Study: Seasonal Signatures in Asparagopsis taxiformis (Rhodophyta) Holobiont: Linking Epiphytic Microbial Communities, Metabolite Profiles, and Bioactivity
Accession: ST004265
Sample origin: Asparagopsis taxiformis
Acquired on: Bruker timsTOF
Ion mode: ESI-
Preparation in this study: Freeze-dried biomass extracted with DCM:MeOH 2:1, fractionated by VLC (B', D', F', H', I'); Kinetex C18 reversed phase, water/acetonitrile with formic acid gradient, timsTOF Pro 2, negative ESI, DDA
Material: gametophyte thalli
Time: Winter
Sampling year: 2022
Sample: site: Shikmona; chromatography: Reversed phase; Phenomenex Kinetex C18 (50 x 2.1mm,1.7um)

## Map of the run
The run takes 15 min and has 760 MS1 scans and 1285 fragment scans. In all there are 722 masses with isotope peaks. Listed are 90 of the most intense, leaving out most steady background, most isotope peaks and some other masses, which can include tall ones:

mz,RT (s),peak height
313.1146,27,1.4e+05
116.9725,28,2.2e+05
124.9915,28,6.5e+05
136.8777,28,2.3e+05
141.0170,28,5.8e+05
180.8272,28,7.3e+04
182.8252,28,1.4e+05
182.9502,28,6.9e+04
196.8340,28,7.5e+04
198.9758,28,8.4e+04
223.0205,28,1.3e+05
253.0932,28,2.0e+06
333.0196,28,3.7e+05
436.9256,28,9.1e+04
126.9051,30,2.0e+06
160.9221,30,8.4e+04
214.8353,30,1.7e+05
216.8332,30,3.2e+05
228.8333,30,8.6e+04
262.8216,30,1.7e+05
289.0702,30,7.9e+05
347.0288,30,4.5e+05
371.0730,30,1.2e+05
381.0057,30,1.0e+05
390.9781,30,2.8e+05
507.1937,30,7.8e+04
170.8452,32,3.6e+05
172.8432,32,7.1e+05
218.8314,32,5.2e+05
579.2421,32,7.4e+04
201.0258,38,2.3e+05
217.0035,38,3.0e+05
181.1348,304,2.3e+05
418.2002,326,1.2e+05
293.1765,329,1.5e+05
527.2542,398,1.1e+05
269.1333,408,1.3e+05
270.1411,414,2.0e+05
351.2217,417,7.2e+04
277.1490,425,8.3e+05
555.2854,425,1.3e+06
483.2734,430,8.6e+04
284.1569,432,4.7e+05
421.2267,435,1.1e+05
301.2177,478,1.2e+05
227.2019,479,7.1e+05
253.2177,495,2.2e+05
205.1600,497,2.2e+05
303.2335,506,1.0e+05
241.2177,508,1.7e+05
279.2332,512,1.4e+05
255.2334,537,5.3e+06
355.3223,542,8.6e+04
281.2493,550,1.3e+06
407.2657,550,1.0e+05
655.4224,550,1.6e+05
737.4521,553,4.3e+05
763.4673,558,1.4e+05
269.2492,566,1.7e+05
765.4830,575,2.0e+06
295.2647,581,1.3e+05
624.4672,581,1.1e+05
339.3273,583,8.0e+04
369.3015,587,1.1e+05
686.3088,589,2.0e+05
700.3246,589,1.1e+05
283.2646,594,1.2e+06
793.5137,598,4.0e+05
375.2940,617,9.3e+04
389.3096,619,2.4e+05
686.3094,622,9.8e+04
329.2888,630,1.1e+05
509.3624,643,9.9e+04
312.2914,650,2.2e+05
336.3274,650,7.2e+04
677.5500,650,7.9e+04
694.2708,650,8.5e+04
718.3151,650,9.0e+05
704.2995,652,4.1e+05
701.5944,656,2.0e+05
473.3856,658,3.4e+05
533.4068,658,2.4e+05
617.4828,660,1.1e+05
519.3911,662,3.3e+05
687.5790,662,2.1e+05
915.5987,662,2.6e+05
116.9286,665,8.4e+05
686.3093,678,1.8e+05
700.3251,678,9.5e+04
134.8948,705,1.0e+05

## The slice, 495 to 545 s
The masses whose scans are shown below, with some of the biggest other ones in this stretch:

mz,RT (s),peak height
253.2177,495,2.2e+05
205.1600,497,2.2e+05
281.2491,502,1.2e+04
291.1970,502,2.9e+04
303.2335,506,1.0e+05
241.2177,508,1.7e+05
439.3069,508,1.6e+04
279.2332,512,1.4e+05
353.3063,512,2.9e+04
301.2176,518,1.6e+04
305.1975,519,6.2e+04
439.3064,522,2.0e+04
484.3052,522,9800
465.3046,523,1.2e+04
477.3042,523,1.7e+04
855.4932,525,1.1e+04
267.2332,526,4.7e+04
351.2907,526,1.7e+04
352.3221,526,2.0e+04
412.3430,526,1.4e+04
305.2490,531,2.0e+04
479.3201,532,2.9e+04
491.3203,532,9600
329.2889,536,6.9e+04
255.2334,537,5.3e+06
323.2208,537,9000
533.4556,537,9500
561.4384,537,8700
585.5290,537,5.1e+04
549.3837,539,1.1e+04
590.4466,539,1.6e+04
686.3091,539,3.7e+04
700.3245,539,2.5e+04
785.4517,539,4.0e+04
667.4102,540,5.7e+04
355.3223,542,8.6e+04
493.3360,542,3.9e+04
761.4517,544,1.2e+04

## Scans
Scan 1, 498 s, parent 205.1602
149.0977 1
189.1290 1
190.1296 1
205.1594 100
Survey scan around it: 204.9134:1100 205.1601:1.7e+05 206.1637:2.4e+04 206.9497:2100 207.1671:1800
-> C14H21O-; most likely C14H22O as [M-H]-. No structure assigned. Estimated probability 0.94.
Ranked candidates for C14H22O [M-H]-: 2,6-Di-tert-butylphenol, CC(C)(C)c1cccc(C(C)(C)C)c1O 0.16 | 2,4-di-tert-Butylphenol, CC(C)(C)c1ccc(O)c(C(C)(C)C)c1 0.08 | 2-tert-butyl-3-methyl-6-propan-2-ylphenol, Cc1ccc(C(C)C)c(O)c1C(C)(C)C 0.05 | 2,3-ditert-butylphenol, CC(C)(C)c1cccc(O)c1C(C)(C)C 0.04 | 2,5-Di-tert-butylphenol, CC(C)(C)c1ccc(C(C)(C)C)c(O)c1 0.04 | something else 0.63
Fragment ions: 149.0977 C10H13O- loss of C4H8 | 189.1290 C13H17O- loss of CH4 | 205.1594 C14H21O- (precursor)

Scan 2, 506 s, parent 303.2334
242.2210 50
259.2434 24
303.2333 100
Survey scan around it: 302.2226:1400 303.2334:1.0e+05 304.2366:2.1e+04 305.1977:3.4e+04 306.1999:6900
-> Composition C20H31O2-; not identified further. This scan alone may not settle the call.

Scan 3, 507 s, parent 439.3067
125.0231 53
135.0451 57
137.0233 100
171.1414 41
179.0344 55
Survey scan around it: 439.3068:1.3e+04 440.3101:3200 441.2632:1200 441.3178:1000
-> Ion formula probably C25H43O6-. This scan alone may not settle the call.

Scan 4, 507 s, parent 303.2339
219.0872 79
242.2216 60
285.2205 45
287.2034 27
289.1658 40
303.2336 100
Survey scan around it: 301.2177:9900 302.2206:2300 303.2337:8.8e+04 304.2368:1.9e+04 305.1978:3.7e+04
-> Ion formula probably C20H31O2-. Much of the strong signal is not assigned to this ion.

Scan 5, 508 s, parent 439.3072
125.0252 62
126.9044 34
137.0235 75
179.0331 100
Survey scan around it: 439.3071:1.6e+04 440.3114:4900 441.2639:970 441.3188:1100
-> C25H43O6-; most likely C25H44O6 as [M-H]-. No structure assigned. This scan alone may not settle the call. Estimated probability 0.84.
Fragment ions: 125.0252 C6H5O3- | 137.0235 C7H5O3-

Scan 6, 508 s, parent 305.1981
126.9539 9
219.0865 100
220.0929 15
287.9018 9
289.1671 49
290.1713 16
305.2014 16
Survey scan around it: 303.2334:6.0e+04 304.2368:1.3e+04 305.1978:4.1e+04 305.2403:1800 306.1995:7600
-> Ion formula probably C15H29O6-. This scan alone may not settle the call.

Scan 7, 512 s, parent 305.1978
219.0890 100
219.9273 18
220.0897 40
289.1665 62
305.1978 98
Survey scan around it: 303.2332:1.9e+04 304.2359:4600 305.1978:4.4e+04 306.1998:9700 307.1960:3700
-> Ion formula probably C15H29O6-. This scan alone may not settle the call.

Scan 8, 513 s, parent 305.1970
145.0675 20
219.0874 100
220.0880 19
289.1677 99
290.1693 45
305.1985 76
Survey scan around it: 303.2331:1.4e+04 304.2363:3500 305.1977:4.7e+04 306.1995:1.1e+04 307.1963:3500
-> Ion formula probably C15H29O6-. This scan alone may not settle the call.

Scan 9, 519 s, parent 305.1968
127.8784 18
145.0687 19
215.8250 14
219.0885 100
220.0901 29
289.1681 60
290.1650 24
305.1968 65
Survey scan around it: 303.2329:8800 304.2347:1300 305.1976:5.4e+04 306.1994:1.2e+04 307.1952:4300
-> Ion formula probably C15H29O6-. This scan alone may not settle the call.

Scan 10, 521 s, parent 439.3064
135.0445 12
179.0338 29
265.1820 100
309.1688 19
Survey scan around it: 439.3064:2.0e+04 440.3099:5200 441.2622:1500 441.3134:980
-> C25H43O6-; most likely C25H44O6 as [M-H]-. No structure assigned. Estimated probability 0.97.
Ranked candidates for C25H44O6 [M-H]-: 3,4-bis(2-ethylhexoxycarbonyl)cyclohexane-1-carboxylic acid, CCCCC(CC)COC(=O)C1CCC(C(=O)O)CC1C(=O)OCC(CC)CCCC 0.18 | 2,6-bis(2-ethylhexoxycarbonyl)cyclohexane-1-carboxylic acid, CCCCC(CC)COC(=O)C1CCCC(C(=O)OCC(CC)CCCC)C1C(=O)O 0.04 | CC(C)CCCCCOC(=O)C1CCC(C(=O)O)CC1C(=O)OCCCCCC(C)C 0.04 | 3,4-bis(octoxycarbonyl)cyclohexane-1-carboxylic acid, CCCCCCCCOC(=O)C1CCC(C(=O)O)CC1C(=O)OCCCCCCCC 0.03 | 2,3-bis(2-ethylhexoxycarbonyl)cyclohexane-1-carboxylic acid, CCCCC(CC)COC(=O)C1CCCC(C(=O)O)C1C(=O)OCC(CC)CCCC 0.03 | something else 0.68
Fragment ions: 135.0445 C8H7O2- | 265.1820 C16H25O3- loss of C9H18O3

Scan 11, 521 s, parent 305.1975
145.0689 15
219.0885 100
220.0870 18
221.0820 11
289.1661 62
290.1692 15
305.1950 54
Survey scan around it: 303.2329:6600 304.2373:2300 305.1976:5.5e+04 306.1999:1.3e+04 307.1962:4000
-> Formula candidates: C15H29O6- 0.35. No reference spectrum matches.

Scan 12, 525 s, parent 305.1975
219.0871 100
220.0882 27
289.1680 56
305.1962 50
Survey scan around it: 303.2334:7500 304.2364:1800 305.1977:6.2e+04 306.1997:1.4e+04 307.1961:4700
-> Ion formula probably C15H29O6-. This scan alone may not settle the call. Estimated probability 0.79.
Fragment ions: 219.0871 C9H15O6- loss of C6H14 | 305.1962 C15H29O6- (precursor)

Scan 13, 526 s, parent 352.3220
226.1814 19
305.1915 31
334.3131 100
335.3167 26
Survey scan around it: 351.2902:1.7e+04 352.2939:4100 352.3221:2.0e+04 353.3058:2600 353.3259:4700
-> C22H42NO2-; most likely C22H43NO2 as [M-H]-. No structure assigned.

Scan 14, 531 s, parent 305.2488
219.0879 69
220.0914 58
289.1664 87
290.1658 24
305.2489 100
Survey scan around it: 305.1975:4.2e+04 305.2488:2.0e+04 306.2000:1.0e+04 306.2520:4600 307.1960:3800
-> Ion formula probably C20H33O2-. This scan alone may not settle the call. Much of the strong signal is not assigned to this ion. The spectrum may be mixed.

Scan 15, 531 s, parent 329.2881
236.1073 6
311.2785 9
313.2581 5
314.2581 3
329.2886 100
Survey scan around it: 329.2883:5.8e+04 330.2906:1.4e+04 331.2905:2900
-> Ion formula probably C20H41OS-. This scan alone may not settle the call. Estimated probability 0.77.
Fragment ions: 311.2785 C20H39S- loss of H2O | 313.2581 C19H37OS- loss of CH4 | 329.2886 C20H41OS- (precursor)

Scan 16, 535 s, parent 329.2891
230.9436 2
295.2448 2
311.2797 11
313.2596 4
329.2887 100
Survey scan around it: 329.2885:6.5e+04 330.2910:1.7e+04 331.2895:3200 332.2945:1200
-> Ion formula probably C20H41OS-. This scan alone may not settle the call.

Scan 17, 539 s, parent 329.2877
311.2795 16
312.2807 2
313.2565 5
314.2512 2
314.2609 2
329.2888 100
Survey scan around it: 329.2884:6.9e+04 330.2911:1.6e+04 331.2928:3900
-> Ion formula probably C20H41OS-. This scan alone may not settle the call.

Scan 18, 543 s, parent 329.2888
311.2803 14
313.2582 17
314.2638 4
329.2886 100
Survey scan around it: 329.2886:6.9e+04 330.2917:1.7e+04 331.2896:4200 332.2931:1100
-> Ion formula probably C20H41OS-. This scan alone may not settle the call.

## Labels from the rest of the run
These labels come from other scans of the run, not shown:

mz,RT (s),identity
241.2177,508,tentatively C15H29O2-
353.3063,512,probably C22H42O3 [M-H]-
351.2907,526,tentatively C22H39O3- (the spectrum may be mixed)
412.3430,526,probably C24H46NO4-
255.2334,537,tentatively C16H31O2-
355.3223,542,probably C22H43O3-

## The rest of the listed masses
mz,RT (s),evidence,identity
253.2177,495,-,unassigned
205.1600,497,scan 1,probably C14H22O [M-H]-
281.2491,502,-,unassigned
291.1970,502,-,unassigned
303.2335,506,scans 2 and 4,probably C20H31O2-
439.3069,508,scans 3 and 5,probably C25H44O6 [M-H]-
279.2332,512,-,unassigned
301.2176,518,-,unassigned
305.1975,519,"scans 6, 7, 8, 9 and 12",tentatively C15H29O6-
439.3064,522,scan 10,probably C25H44O6 [M-H]-
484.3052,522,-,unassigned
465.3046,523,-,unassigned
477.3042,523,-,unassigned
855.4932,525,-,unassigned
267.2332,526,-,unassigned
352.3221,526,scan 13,probably C22H43NO2 [M-H]-
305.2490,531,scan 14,tentatively C20H33O2- (the spectrum may be mixed)
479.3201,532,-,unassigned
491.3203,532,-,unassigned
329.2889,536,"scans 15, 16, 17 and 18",tentatively C20H41OS-
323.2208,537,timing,probably [M-H+HCOONa]- of the molecule that gives 255.2334 (tentatively C16H32O2)
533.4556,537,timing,probably [2M+Na-2H]- of the molecule that gives 255.2334 (tentatively C16H32O2)
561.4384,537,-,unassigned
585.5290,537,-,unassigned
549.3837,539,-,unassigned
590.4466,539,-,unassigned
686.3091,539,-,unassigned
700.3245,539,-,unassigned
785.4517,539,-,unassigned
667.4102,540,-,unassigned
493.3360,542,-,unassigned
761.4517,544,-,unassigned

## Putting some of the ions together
- At 537 s, 3 masses probably come from one molecule, C16H32O2: 255.2334 [M-H]-, 323.2208 [M-H+HCOONa]- and 533.4556 [2M+Na-2H]-.